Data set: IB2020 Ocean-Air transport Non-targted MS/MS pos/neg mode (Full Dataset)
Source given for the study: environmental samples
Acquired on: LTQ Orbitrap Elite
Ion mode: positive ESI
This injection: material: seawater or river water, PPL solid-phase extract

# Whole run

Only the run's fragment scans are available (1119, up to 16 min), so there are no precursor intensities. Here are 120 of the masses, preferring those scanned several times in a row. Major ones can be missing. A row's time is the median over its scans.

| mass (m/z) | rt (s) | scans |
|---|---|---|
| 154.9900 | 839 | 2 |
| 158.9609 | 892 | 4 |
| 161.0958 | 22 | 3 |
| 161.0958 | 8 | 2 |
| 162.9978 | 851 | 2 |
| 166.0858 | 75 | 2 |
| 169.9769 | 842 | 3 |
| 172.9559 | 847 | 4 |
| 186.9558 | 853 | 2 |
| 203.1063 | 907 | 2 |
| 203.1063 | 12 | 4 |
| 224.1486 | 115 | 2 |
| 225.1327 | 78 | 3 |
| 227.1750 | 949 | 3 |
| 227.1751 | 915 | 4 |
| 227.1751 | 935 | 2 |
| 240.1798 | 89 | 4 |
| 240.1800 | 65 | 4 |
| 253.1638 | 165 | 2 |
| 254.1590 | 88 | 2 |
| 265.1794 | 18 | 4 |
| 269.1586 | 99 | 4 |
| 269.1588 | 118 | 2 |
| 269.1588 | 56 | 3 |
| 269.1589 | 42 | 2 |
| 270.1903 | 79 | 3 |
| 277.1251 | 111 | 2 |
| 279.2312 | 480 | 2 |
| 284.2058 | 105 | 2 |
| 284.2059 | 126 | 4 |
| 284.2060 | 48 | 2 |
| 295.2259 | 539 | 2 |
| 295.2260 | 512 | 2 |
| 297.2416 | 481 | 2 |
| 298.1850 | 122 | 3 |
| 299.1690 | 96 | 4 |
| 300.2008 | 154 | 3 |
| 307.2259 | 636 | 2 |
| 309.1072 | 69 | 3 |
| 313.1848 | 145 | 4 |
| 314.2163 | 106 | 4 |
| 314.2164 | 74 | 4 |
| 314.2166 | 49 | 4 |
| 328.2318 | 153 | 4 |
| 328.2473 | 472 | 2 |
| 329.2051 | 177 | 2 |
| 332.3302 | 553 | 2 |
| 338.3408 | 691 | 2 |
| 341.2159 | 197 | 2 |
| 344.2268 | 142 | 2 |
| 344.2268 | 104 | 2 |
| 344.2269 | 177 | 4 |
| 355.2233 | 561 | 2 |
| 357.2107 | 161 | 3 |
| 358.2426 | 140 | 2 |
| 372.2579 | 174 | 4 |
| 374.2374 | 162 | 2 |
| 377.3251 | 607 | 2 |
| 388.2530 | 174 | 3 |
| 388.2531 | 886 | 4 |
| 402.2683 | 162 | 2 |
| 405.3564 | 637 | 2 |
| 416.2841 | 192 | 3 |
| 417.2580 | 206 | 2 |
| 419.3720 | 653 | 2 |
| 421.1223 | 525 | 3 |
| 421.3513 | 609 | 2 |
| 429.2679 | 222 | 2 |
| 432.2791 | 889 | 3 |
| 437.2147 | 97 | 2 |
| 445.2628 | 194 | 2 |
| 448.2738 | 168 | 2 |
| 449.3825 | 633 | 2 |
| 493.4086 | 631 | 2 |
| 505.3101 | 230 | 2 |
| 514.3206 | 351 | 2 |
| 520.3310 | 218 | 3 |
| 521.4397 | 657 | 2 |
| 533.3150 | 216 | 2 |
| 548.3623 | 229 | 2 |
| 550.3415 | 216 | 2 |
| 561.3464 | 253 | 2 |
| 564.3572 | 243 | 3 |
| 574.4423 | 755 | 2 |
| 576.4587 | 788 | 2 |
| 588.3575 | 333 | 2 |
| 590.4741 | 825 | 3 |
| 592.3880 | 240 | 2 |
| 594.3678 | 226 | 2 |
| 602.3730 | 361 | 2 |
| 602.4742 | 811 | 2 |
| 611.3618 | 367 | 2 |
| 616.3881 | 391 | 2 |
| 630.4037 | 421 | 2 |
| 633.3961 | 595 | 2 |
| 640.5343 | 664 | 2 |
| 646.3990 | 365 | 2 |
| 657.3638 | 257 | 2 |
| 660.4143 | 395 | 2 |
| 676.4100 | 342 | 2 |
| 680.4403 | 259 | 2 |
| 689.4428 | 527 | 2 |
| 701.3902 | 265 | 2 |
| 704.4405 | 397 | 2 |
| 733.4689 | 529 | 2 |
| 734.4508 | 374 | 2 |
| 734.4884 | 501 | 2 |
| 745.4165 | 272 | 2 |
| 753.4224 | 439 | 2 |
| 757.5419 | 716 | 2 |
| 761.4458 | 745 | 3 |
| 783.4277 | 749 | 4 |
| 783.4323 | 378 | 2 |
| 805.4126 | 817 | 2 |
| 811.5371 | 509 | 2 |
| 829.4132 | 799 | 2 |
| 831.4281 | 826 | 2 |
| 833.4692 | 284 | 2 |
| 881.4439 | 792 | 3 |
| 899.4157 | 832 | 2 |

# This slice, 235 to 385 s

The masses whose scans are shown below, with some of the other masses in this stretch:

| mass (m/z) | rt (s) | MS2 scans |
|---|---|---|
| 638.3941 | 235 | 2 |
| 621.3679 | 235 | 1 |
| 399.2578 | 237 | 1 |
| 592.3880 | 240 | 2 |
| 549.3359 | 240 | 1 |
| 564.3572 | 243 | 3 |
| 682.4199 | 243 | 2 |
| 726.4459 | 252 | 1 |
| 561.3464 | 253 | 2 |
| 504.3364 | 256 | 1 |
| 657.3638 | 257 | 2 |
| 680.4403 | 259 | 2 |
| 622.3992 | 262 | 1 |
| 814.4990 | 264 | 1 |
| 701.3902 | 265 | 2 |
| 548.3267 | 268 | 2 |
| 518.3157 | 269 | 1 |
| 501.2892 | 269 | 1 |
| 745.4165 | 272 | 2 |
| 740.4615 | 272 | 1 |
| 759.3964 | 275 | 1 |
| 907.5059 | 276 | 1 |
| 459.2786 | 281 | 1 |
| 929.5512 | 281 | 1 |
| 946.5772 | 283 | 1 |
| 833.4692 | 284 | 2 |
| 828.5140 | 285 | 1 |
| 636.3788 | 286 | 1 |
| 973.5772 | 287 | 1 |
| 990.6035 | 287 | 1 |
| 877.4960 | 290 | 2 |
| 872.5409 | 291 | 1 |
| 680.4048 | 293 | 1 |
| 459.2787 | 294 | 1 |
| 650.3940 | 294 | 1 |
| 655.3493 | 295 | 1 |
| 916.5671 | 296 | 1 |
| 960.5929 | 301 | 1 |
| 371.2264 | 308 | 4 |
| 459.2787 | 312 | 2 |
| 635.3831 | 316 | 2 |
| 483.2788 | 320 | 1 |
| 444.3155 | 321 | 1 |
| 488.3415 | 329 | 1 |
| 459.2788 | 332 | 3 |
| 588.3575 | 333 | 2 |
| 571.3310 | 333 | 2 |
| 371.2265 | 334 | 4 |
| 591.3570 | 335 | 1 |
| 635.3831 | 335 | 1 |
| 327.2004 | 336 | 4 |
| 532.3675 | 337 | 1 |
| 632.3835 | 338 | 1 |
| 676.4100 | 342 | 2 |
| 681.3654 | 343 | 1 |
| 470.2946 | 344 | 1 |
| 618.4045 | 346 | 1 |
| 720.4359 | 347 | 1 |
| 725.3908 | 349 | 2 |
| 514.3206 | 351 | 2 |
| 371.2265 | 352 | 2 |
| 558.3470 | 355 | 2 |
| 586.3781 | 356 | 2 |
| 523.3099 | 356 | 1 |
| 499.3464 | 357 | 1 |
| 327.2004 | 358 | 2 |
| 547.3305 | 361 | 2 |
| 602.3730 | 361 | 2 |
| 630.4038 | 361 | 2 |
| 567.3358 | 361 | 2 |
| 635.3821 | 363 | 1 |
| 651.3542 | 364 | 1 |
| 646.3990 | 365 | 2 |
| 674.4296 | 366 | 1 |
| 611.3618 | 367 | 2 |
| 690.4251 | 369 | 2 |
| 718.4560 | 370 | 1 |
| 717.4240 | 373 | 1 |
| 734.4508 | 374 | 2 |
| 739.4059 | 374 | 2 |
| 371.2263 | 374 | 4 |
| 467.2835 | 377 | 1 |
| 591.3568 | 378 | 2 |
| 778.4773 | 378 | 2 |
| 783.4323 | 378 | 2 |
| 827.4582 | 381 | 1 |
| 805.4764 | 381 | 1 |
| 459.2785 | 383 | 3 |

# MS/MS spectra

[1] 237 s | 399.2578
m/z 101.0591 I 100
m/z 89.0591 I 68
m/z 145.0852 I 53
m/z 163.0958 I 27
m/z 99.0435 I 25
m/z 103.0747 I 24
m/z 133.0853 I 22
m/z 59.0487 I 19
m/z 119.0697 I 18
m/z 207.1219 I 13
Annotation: Peaks explained: 163.0958 C7H15O4+, 145.0852 C7H13O3+, 103.0747 C5H11O2+, 101.0591 C5H9O2+, 99.0435 C5H7O2+, 89.0591 C4H9O2+. Likely formula C18H38O9 ([M+H]+, ion C18H39O9+).
Structure candidates for C18H38O9 [M+H]+, most likely first:
  COCCOCCOCCOCCOCCOCCOCCOCCOC 14%
  CC(CO)OCCOCC(COCCOC(C)CO)OCCOC(C)CO 8%
  OCCOCCCOCC(COCCCOCCO)OCCCOCCO 5%
  CC(O)COCCOCC(COCCOCC(C)O)OCCOCC(C)O 5%
  1,2,3-tris[2-(2-methoxyethoxy)ethoxy]propane, COCCOCCOCC(COCCOCCOC)OCCOCCOC 4%
  none of these 64%

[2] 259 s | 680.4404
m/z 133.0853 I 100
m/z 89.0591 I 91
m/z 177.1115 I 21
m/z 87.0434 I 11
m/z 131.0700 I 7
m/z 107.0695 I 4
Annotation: Likely formula C30H62O15 ([M+NH4]+, ion C30H66NO15+). Class: Organooxygen compounds.
Structure candidates for C30H62O15 [M+NH4]+, most likely first:
  CCOCCOCCOCCOCCOCCOCCOCCOCCOCCOCCOCCOCCOCCOCCO 43%
  OCCOCCOCCOCCOCCOCCOCCCCOCCOCCOCCOCCOCCOCCOCCO 17%
  none of these 40%

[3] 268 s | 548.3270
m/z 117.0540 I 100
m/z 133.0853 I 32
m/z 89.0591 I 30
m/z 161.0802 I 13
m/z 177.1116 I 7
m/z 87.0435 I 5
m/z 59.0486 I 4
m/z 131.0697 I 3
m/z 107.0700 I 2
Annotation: Fragment formulas: 161.0802 C7H13O4+, 117.0540 C5H9O3+, 89.0591 C4H9O2+, 87.0435 C4H7O2+. Likely COC(=O)COCCOCCOCCOCCOCCOCCOCCOCCOCCOCCO (C23H46O13, [M+NH4]+). Class: Carboxylic acids and derivatives.
Structure candidates for C23H46O13 [M+NH4]+, most likely first:
  COC(=O)COCCOCCOCCOCCOCCOCCOCCOCCOCCOCCO 73%
  O=C(O)CCOCCOCCOCCOCCOCCOCCOCCOCCOCCOCCO 4%
  none of these 23%

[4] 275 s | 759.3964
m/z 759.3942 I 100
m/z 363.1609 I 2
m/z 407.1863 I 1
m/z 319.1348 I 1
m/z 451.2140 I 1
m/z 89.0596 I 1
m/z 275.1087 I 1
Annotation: Ion formula probably C32H64NaO18+. This ion alone may not settle the call.

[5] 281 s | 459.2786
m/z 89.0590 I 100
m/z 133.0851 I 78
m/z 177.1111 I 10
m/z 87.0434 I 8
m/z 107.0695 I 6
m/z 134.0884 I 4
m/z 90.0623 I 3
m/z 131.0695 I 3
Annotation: Likely decaethylene glycol, OCCOCCOCCOCCOCCOCCOCCOCCOCCOCCO (C20H42O11, [M+H]+). Class: Organooxygen compounds.
Structure candidates for C20H42O11 [M+H]+, most likely first:
  decaethylene glycol, OCCOCCOCCOCCOCCOCCOCCOCCOCCOCCO 72%
  none of these 28%

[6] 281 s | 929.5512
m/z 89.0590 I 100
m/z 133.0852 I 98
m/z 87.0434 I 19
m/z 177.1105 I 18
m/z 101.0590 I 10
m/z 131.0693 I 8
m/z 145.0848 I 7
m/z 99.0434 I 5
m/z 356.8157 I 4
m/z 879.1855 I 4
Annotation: Ion formula probably C41H85O22+.

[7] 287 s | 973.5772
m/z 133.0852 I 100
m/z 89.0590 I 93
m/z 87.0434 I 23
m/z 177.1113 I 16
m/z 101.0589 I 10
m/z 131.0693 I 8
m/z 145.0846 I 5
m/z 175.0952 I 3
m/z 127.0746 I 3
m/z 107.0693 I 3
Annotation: By mass alone: 131.0693 C6H11O3+, 101.0589 C5H9O2+, 89.0590 C4H9O2+, 87.0434 C4H7O2+. Commonly read as 89.0590 (polyethylene glycol unit), though other structures fit.

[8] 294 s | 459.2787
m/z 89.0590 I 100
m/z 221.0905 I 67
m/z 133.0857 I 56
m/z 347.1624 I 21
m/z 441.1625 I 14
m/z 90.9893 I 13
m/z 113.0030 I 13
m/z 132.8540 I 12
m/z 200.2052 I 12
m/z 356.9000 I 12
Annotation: Likely decaethylene glycol, OCCOCCOCCOCCOCCOCCOCCOCCOCCOCCO (C20H42O11, [M+H]+).

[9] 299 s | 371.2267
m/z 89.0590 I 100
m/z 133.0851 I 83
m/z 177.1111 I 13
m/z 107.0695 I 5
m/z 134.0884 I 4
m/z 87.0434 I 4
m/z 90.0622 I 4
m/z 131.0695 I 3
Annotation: [M+H]+ of C16H34O9; best candidate, uncertain: Octaethylene glycol, OCCOCCOCCOCCOCCOCCOCCOCCO.
Structure candidates for C16H34O9 [M+H]+, most likely first:
  Octaethylene glycol, OCCOCCOCCOCCOCCOCCOCCOCCO 57%
  none of these 43%

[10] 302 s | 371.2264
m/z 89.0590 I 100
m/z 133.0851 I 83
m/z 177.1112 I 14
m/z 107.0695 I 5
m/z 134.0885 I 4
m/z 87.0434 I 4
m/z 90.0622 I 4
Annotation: [M+H]+ of C16H34O9; best candidate, uncertain: Octaethylene glycol, OCCOCCOCCOCCOCCOCCOCCOCCO. Class: Organooxygen compounds.
Structure candidates for C16H34O9 [M+H]+, most likely first:
  Octaethylene glycol, OCCOCCOCCOCCOCCOCCOCCOCCO 57%
  none of these 43%

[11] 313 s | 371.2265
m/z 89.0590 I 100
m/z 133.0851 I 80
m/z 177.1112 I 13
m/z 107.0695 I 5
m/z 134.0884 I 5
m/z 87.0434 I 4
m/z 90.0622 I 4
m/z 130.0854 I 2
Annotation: [M+H]+ of C16H34O9; best candidate, uncertain: Octaethylene glycol, OCCOCCOCCOCCOCCOCCOCCOCCO. Class: Organooxygen compounds.
Structure candidates for C16H34O9 [M+H]+, most likely first:
  Octaethylene glycol, OCCOCCOCCOCCOCCOCCOCCOCCO 57%
  none of these 43%

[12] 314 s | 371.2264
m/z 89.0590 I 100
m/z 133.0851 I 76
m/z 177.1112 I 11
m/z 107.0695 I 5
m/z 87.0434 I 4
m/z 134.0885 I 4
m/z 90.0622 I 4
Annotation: Assigned ions: 107.0695 C4H11O3+, 89.0590 C4H9O2+, 87.0434 C4H7O2+. [M+H]+ of C16H34O9; best candidate, uncertain: Octaethylene glycol, OCCOCCOCCOCCOCCOCCOCCOCCO. Class: Organooxygen compounds.
Structure candidates for C16H34O9 [M+H]+, most likely first:
  Octaethylene glycol, OCCOCCOCCOCCOCCOCCOCCOCCO 57%
  none of these 43%

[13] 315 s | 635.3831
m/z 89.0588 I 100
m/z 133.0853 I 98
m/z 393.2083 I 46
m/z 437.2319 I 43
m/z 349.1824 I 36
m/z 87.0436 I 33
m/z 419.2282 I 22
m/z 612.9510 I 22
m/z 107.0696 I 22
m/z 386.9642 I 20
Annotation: Peaks explained: 107.0696 C4H11O3+, 89.0588 C4H9O2+, 87.0436 C4H7O2+. Likely HO-PEG14-OH, OCCOCCOCCOCCOCCOCCOCCOCCOCCOCCOCCOCCOCCOCCO (C28H58O15, [M+H]+).

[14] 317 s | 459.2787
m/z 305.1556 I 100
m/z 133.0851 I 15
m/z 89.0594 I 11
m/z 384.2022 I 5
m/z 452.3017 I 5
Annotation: Ion formula probably C20H43O11+. This scan alone may not settle the call.

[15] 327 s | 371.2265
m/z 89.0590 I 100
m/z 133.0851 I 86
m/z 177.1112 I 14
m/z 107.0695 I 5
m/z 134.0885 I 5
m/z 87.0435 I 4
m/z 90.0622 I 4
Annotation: Peaks explained: 107.0695 C4H11O3+, 89.0590 C4H9O2+. [M+H]+ of C16H34O9; best candidate, uncertain: Octaethylene glycol, OCCOCCOCCOCCOCCOCCOCCOCCO.
Structure candidates for C16H34O9 [M+H]+, most likely first:
  Octaethylene glycol, OCCOCCOCCOCCOCCOCCOCCOCCO 57%
  none of these 43%

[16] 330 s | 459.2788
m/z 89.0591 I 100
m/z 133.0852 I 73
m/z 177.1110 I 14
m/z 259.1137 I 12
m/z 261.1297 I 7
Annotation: Likely decaethylene glycol, OCCOCCOCCOCCOCCOCCOCCOCCOCCOCCO (C20H42O11, [M+H]+). Class: Organooxygen compounds.
Structure candidates for C20H42O11 [M+H]+, most likely first:
  decaethylene glycol, OCCOCCOCCOCCOCCOCCOCCOCCOCCOCCO 81%
  none of these 19%

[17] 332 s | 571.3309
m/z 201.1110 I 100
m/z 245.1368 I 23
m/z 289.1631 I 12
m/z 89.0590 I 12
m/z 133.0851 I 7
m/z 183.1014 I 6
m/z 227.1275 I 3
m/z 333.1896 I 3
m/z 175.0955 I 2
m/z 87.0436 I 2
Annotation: Fragment formulas: 245.1368 C12H21O5+, 201.1110 C10H17O4+. Ion formula probably C26H51O13+. Class: Organooxygen compounds.

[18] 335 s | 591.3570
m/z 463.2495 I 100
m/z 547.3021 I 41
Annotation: The ion is C26H55O14+. This scan alone may not settle the call.

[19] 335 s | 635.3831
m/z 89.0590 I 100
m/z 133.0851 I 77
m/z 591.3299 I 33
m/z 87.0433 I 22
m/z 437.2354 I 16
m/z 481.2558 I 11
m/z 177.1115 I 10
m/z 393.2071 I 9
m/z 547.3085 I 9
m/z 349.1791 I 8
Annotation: [M+H]+ of C28H58O15; probably HO-PEG14-OH, OCCOCCOCCOCCOCCOCCOCCOCCOCCOCCOCCOCCOCCOCCO or a near isomer. Class: Organooxygen compounds.
Structure candidates for C28H58O15 [M+H]+, most likely first:
  HO-PEG14-OH, OCCOCCOCCOCCOCCOCCOCCOCCOCCOCCOCCOCCOCCOCCO 39%
  none of these 61%

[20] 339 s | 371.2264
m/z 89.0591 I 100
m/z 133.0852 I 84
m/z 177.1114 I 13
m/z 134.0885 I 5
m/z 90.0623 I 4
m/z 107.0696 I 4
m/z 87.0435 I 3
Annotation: [M+H]+ of C16H34O9; best candidate, uncertain: Octaethylene glycol, OCCOCCOCCOCCOCCOCCOCCOCCO. Class: Organooxygen compounds.
Structure candidates for C16H34O9 [M+H]+, most likely first:
  Octaethylene glycol, OCCOCCOCCOCCOCCOCCOCCOCCO 57%
  none of these 43%

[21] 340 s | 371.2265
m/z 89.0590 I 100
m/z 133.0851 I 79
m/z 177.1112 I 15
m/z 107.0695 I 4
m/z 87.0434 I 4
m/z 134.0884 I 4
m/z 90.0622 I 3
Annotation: Peaks explained: 107.0695 C4H11O3+, 89.0590 C4H9O2+. [M+H]+ of C16H34O9; best candidate, uncertain: Octaethylene glycol, OCCOCCOCCOCCOCCOCCOCCOCCO. Class: Organooxygen compounds.
Structure candidates for C16H34O9 [M+H]+, most likely first:
  Octaethylene glycol, OCCOCCOCCOCCOCCOCCOCCOCCO 57%
  none of these 43%

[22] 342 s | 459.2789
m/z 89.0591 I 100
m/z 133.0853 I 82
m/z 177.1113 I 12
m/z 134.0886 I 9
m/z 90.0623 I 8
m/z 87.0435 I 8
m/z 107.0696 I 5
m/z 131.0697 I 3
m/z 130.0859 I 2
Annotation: Fragment formulas: 107.0696 C4H11O3+, 89.0591 C4H9O2+, 87.0435 C4H7O2+. Likely decaethylene glycol, OCCOCCOCCOCCOCCOCCOCCOCCOCCOCCO (C20H42O11, [M+H]+). Class: Organooxygen compounds.
Structure candidates for C20H42O11 [M+H]+, most likely first:
  decaethylene glycol, OCCOCCOCCOCCOCCOCCOCCOCCOCCOCCO 71%
  none of these 29%

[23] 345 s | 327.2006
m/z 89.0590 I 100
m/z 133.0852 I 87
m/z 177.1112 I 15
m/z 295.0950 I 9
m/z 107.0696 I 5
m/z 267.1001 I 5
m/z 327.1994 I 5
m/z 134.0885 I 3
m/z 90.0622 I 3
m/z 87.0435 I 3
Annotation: Fragment formulas: 107.0696 C4H11O3+, 89.0590 C4H9O2+. [M+H]+ of C14H30O8; probably heptaethylene glycol, OCCOCCOCCOCCOCCOCCOCCO or a near isomer.
Structure candidates for C14H30O8 [M+H]+, most likely first:
  heptaethylene glycol, OCCOCCOCCOCCOCCOCCOCCO 43%
  none of these 57%

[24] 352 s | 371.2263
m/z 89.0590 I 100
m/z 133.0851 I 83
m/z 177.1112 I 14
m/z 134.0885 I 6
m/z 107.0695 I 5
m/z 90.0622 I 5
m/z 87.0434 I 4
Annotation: Assigned product ions: 107.0695 C4H11O3+, 89.0590 C4H9O2+, 87.0434 C4H7O2+. [M+H]+ of C16H34O9; best candidate, uncertain: Octaethylene glycol, OCCOCCOCCOCCOCCOCCOCCOCCO. Class: Organooxygen compounds.
Structure candidates for C16H34O9 [M+H]+, most likely first:
  Octaethylene glycol, OCCOCCOCCOCCOCCOCCOCCOCCO 57%
  none of these 43%

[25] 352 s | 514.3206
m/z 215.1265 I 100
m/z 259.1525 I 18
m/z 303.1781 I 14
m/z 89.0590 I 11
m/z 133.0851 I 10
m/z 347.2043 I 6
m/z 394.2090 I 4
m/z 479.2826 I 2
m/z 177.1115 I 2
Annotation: Fragments: 259.1525 C13H23O5+, 215.1265 C11H19O4+. Likely formula C23H44O11 ([M+NH4]+, ion C23H48NO11+).
Structure candidates for C23H44O11 [M+NH4]+, most likely first:
  O=C(O)CCCCCCCC(=O)OCCOCCOCCOCCOCCOCCOCCO (in silico) 15%
  O=C(CCCCCCCC(=O)OCCOCCOCCOCCO)OCCOCCOCCO (in silico) 7%
  none of these 78%

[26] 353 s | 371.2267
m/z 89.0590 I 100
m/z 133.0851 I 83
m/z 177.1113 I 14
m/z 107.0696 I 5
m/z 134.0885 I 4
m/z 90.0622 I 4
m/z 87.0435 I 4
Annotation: [M+H]+ of C16H34O9; best candidate, uncertain: Octaethylene glycol, OCCOCCOCCOCCOCCOCCOCCOCCO. Class: Organooxygen compounds.
Structure candidates for C16H34O9 [M+H]+, most likely first:
  Octaethylene glycol, OCCOCCOCCOCCOCCOCCOCCOCCO 57%
  none of these 43%

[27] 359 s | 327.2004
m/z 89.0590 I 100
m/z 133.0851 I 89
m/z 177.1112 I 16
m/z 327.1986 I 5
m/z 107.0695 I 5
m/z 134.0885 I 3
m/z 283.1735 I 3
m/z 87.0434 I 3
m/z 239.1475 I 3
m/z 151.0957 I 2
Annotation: [M+H]+ of C14H30O8; probably heptaethylene glycol, OCCOCCOCCOCCOCCOCCOCCO or a near isomer.
Structure candidates for C14H30O8 [M+H]+, most likely first:
  heptaethylene glycol, OCCOCCOCCOCCOCCOCCOCCO 43%
  none of these 57%

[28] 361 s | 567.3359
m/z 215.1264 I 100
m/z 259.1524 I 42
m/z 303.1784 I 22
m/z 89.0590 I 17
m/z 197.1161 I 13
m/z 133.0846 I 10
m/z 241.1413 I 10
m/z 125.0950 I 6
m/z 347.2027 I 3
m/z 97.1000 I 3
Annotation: Likely formula C27H50O12 ([M+H]+, ion C27H51O12+).

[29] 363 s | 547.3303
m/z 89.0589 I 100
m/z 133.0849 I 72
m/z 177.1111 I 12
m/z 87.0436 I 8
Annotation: Likely dodecaethylene glycol, OCCOCCOCCOCCOCCOCCOCCOCCOCCOCCOCCOCCO (C24H50O13, [M+H]+). Class: Organooxygen compounds.
Structure candidates for C24H50O13 [M+H]+, most likely first:
  dodecaethylene glycol, OCCOCCOCCOCCOCCOCCOCCOCCOCCOCCOCCOCCO 84%
  none of these 16%

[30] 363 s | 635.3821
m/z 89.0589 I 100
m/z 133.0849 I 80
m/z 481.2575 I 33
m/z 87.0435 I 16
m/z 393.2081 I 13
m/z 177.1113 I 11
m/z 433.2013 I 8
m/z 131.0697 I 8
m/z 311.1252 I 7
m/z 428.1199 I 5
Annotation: Likely HO-PEG14-OH, OCCOCCOCCOCCOCCOCCOCCOCCOCCOCCOCCOCCOCCOCCO (C28H58O15, [M+H]+). Class: Organooxygen compounds. This scan alone may not settle the call.
Structure candidates for C28H58O15 [M+H]+, most likely first:
  HO-PEG14-OH, OCCOCCOCCOCCOCCOCCOCCOCCOCCOCCOCCOCCOCCOCCO 77%
  none of these 23%

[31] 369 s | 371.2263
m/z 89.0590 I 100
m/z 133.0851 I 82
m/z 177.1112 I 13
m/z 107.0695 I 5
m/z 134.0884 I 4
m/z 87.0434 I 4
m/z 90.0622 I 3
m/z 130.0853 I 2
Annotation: [M+H]+ of C16H34O9; best candidate, uncertain: Octaethylene glycol, OCCOCCOCCOCCOCCOCCOCCOCCO.
Structure candidates for C16H34O9 [M+H]+, most likely first:
  Octaethylene glycol, OCCOCCOCCOCCOCCOCCOCCOCCO 57%
  none of these 43%

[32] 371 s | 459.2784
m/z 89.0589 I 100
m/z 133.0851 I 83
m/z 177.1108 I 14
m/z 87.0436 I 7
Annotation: Fragments: 89.0589 C4H9O2+, 87.0436 C4H7O2+. Likely decaethylene glycol, OCCOCCOCCOCCOCCOCCOCCOCCOCCOCCO (C20H42O11, [M+H]+). Class: Organooxygen compounds.
Structure candidates for C20H42O11 [M+H]+, most likely first:
  decaethylene glycol, OCCOCCOCCOCCOCCOCCOCCOCCOCCOCCO 72%
  none of these 28%

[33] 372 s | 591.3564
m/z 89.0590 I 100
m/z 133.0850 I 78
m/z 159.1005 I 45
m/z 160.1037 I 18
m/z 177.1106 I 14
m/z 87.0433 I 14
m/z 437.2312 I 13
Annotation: Fragment formulas: 159.1005 C8H15O3+, 89.0590 C4H9O2+, 87.0433 C4H7O2+. [M+H]+ of C26H54O14; probably HO-PEG13-OH, OCCOCCOCCOCCOCCOCCOCCOCCOCCOCCOCCOCCOCCO or a near isomer. Class: Organooxygen compounds.
Structure candidates for C26H54O14 [M+H]+, most likely first:
  HO-PEG13-OH, OCCOCCOCCOCCOCCOCCOCCOCCOCCOCCOCCOCCOCCO 47%
  none of these 53%

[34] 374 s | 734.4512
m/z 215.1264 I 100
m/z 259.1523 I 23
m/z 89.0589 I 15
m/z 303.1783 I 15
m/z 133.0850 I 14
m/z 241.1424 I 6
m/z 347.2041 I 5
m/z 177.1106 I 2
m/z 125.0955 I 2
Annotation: Likely formula C33H64O16 ([M+NH4]+, ion C33H68NO16+).

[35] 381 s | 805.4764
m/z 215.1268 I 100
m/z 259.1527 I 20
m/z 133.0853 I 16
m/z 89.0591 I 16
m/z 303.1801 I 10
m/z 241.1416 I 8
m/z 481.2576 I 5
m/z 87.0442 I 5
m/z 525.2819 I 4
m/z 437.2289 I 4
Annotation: Ion formula probably C37H73O18+.
Structure candidates for C37H72O18 [M+H]+, most likely first:
  O=C(O)CCCCCCCC(=O)OCCOCCOCCOCCOCCOCCOCCOCCOCCOCCOCCOCCOCCOCCO (in silico) 16%
  none of these 84%

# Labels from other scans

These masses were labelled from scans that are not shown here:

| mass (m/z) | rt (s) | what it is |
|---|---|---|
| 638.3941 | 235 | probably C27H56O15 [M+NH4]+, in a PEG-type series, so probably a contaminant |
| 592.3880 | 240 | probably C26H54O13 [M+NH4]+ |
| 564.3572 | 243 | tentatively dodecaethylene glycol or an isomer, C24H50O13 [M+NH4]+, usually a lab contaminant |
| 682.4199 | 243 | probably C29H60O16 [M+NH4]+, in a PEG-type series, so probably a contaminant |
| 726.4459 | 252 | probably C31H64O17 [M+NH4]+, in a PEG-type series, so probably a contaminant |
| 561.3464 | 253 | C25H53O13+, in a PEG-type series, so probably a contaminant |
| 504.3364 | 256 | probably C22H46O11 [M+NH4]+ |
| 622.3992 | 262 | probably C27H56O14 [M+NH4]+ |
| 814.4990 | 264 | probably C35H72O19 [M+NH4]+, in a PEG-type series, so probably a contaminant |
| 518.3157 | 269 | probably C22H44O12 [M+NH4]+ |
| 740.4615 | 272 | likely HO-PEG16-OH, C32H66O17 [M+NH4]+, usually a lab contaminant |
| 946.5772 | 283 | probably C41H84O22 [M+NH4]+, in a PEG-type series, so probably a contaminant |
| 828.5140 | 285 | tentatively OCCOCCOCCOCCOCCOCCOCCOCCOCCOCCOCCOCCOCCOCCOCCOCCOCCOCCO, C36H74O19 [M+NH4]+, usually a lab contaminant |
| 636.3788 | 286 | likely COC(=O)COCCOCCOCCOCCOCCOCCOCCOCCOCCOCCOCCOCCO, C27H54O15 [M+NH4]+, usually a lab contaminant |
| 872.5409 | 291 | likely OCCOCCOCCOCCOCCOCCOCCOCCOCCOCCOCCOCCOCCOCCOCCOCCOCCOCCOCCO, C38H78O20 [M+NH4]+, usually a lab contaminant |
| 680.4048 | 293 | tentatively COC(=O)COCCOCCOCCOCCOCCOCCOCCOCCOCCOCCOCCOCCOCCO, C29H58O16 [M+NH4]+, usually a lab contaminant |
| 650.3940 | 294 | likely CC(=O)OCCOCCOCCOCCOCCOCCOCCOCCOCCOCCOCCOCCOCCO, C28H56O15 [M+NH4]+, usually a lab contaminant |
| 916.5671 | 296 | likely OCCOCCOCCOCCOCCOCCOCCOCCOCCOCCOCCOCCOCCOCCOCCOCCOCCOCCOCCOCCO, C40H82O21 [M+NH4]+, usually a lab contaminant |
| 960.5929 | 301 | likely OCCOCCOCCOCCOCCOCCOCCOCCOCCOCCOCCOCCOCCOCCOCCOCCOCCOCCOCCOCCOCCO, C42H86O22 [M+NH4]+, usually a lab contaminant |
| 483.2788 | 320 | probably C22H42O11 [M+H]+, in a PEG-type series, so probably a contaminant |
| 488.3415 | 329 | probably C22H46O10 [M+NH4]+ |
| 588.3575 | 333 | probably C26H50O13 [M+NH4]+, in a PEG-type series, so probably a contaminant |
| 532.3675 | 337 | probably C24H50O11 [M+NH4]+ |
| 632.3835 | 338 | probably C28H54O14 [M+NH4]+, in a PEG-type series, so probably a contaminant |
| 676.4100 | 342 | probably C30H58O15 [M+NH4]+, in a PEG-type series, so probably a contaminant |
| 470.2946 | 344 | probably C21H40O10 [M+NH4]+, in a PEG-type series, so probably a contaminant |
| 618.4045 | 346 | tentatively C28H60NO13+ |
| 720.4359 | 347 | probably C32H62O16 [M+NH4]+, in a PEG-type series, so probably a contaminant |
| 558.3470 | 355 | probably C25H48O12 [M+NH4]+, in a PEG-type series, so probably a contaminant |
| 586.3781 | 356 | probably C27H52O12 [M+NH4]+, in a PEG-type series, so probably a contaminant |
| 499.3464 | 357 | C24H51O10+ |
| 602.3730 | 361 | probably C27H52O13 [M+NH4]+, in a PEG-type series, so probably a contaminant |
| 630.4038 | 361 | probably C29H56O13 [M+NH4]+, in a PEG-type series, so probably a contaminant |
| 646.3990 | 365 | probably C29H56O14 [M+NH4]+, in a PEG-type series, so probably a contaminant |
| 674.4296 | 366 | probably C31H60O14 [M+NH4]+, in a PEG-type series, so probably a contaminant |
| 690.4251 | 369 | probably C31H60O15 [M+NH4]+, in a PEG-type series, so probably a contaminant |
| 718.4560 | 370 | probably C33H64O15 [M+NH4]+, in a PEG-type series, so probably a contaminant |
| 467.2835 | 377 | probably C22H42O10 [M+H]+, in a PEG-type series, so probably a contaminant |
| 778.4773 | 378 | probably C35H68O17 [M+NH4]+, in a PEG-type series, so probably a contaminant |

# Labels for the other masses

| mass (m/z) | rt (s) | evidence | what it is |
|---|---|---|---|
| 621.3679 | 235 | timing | probably [M+H]+ of the molecule that gives 638.3941 (C27H56O15), in a PEG-type series, so probably a contaminant |
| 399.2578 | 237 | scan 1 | probably C18H38O9 [M+H]+ |
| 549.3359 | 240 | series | likely a PEG-type polymer or detergent, in a series 44.026 Da apart in neutral mass |
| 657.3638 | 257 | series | likely a PEG-type polymer or detergent, in a series 44.026 Da apart in neutral mass |
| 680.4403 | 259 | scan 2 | probably C30H62O15 [M+NH4]+ |
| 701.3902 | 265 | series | likely a PEG-type polymer or detergent, in a series 44.026 Da apart in neutral mass |
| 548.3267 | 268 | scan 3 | likely COC(=O)COCCOCCOCCOCCOCCOCCOCCOCCOCCOCCO, C23H46O13 [M+NH4]+, usually a lab contaminant |
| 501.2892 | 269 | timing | probably [M+H]+ of the molecule that gives 518.3157 (C22H44O12) |
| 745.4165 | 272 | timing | probably [M+Na]+ of the molecule that gives 740.4615 (likely HO-PEG16-OH), usually a lab contaminant |
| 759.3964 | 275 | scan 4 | tentatively C32H64NaO18+ |
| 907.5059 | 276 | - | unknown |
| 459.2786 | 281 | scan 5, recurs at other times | likely decaethylene glycol, C20H42O11 [M+H]+, usually a lab contaminant (perhaps background, or a peak's tail) |
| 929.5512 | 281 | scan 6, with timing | probably [M+H]+ of the molecule that gives 946.5772 (C41H84O22), in a PEG-type series, so probably a contaminant |
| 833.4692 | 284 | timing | probably [M+Na]+ of the molecule that gives 828.5140 (C36H74O19), usually a lab contaminant |
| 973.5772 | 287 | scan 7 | unknown |
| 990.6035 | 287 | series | likely a PEG-type polymer or detergent, in a series 44.026 Da apart in neutral mass |
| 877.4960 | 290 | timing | probably [M+Na]+ of the molecule that gives 872.5409 (C38H78O20), usually a lab contaminant |
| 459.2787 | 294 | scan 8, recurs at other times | likely decaethylene glycol, C20H42O11 [M+H]+, usually a lab contaminant (perhaps background, or a peak's tail) |
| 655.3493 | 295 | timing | probably [M+Na]+ of the molecule that gives 650.3940 (C28H56O15), usually a lab contaminant |
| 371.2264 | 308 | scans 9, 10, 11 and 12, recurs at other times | tentatively Octaethylene glycol, C16H34O9 [M+H]+, usually a lab contaminant (perhaps background, or a peak's tail) |
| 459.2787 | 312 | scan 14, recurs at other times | tentatively C20H43O11+ (perhaps background, or a peak's tail) |
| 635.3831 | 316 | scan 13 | likely HO-PEG14-OH, C28H58O15 [M+H]+, usually a lab contaminant |
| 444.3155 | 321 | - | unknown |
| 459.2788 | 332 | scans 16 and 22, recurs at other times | likely decaethylene glycol, C20H42O11 [M+H]+, usually a lab contaminant (perhaps background, or a peak's tail) |
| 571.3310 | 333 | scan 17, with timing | probably [M+H]+ of the molecule that gives 588.3575 (C26H50O13), in a PEG-type series, so probably a contaminant |
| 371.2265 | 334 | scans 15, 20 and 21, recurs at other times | tentatively Octaethylene glycol, C16H34O9 [M+H]+, usually a lab contaminant (perhaps background, or a peak's tail) |
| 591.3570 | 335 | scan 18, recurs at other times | probably C26H55O14+ (perhaps background, or a peak's tail) |
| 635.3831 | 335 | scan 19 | likely HO-PEG14-OH or an isomer, C28H58O15 [M+H]+, usually a lab contaminant |
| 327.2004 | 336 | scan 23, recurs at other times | likely heptaethylene glycol or an isomer, C14H30O8 [M+H]+, usually a lab contaminant (perhaps background, or a peak's tail) |
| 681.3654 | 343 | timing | probably [M+Na]+ of the molecule that gives 676.4100 (C30H58O15), in a PEG-type series, so probably a contaminant |
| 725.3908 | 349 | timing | probably [M+Na]+ of the molecule that gives 720.4359 (C32H62O16), in a PEG-type series, so probably a contaminant |
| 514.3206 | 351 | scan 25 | probably C23H44O11 [M+NH4]+, in a PEG-type series, so probably a contaminant |
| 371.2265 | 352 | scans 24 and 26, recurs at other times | tentatively Octaethylene glycol, C16H34O9 [M+H]+, usually a lab contaminant (perhaps background, or a peak's tail) |
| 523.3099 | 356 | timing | probably [M+H-H2O]+ of the molecule that gives 558.3470 (C25H48O12), in a PEG-type series, so probably a contaminant |
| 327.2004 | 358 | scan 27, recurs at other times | likely heptaethylene glycol or an isomer, C14H30O8 [M+H]+, usually a lab contaminant (perhaps background, or a peak's tail) |
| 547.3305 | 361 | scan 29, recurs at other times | likely dodecaethylene glycol, C24H50O13 [M+H]+, usually a lab contaminant (perhaps background, or a peak's tail) |
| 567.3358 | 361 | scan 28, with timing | probably [M+H-H2O]+ of the molecule that gives 602.3730 (C27H52O13), in a PEG-type series, so probably a contaminant |
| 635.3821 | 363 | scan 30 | likely HO-PEG14-OH, C28H58O15 [M+H]+, usually a lab contaminant |
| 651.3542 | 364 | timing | probably [M+Na]+ of the molecule that gives 646.3990 (C29H56O14), in a PEG-type series, so probably a contaminant |
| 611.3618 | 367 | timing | probably [M+H-H2O]+ of the molecule that gives 646.3990 (C29H56O14), in a PEG-type series, so probably a contaminant |
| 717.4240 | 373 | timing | probably [M+H]+ of the molecule that gives 734.4508 (C33H64O16), in a PEG-type series, so probably a contaminant |
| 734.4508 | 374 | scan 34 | probably C33H64O16 [M+NH4]+, in a PEG-type series, so probably a contaminant |
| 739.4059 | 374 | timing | probably [M+Na]+ of the molecule that gives 734.4508 (C33H64O16), in a PEG-type series, so probably a contaminant |
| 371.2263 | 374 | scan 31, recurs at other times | tentatively Octaethylene glycol, C16H34O9 [M+H]+, usually a lab contaminant (perhaps background, or a peak's tail) |
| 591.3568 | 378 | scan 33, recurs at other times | likely HO-PEG13-OH or an isomer, C26H54O14 [M+H]+, usually a lab contaminant (perhaps background, or a peak's tail) |
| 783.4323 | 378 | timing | probably [M+Na]+ of the molecule that gives 778.4773 (C35H68O17), in a PEG-type series, so probably a contaminant |
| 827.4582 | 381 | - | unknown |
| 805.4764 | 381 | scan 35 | tentatively C37H73O18+ |
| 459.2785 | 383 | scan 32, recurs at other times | likely decaethylene glycol, C20H42O11 [M+H]+, usually a lab contaminant (perhaps background, or a peak's tail) |

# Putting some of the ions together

- At 235 s, 2 masses probably come from one molecule, C27H56O15, in a PEG-type series, so probably a contaminant: 638.3941 [M+NH4]+ and 621.3679 [M+H]+.
- At 269 s, 2 masses probably come from one molecule, C22H44O12: 518.3157 [M+NH4]+ and 501.2892 [M+H]+.
- At 272 s, 2 masses probably come from one molecule, likely HO-PEG16-OH (C32H66O17), usually a lab contaminant: 740.4615 [M+NH4]+ and 745.4165 [M+Na]+.
- At 283 s, 2 masses probably come from one molecule, C41H84O22, in a PEG-type series, so probably a contaminant: 946.5772 [M+NH4]+ and 929.5512 [M+H]+.
- At 285 s, 2 masses probably come from one molecule, tentatively OCCOCCOCCOCCOCCOCCOCCOCCOCCOCCOCCOCCOCCOCCOCCOCCOCCOCCO (C36H74O19), usually a lab contaminant: 828.5140 [M+NH4]+ and 833.4692 [M+Na]+.
- At 291 s, 2 masses probably come from one molecule, likely OCCOCCOCCOCCOCCOCCOCCOCCOCCOCCOCCOCCOCCOCCOCCOCCOCCOCCOCCO (C38H78O20), usually a lab contaminant: 872.5409 [M+NH4]+ and 877.4960 [M+Na]+.
- At 294 s, 2 masses probably come from one molecule, likely CC(=O)OCCOCCOCCOCCOCCOCCOCCOCCOCCOCCOCCOCCOCCO (C28H56O15), usually a lab contaminant: 650.3940 [M+NH4]+ and 655.3493 [M+Na]+.
- At 333 s, 2 masses probably come from one molecule, C26H50O13, in a PEG-type series, so probably a contaminant: 588.3575 [M+NH4]+ and 571.3310 [M+H]+.
- At 342 s, 2 masses probably come from one molecule, C30H58O15, in a PEG-type series, so probably a contaminant: 676.4100 [M+NH4]+ and 681.3654 [M+Na]+.
- At 347 s, 2 masses probably come from one molecule, C32H62O16, in a PEG-type series, so probably a contaminant: 720.4359 [M+NH4]+ and 725.3908 [M+Na]+.
- At 355 s, 2 masses probably come from one molecule, C25H48O12, in a PEG-type series, so probably a contaminant: 558.3470 [M+NH4]+ and 523.3099 [M+H-H2O]+.
- At 361 s, 2 masses probably come from one molecule, C27H52O13, in a PEG-type series, so probably a contaminant: 602.3730 [M+NH4]+ and 567.3358 [M+H-H2O]+.
- At 365 s, 3 masses probably come from one molecule, C29H56O14, in a PEG-type series, so probably a contaminant: 646.3990 [M+NH4]+, 651.3542 [M+Na]+ and 611.3618 [M+H-H2O]+.
- At 374 s, 3 masses probably come from one molecule, C33H64O16, in a PEG-type series, so probably a contaminant: 734.4508 [M+NH4]+, 717.4240 [M+H]+ and 739.4059 [M+Na]+.
- At 378 s, 2 masses probably come from one molecule, C35H68O17, in a PEG-type series, so probably a contaminant: 778.4773 [M+NH4]+ and 783.4323 [M+Na]+.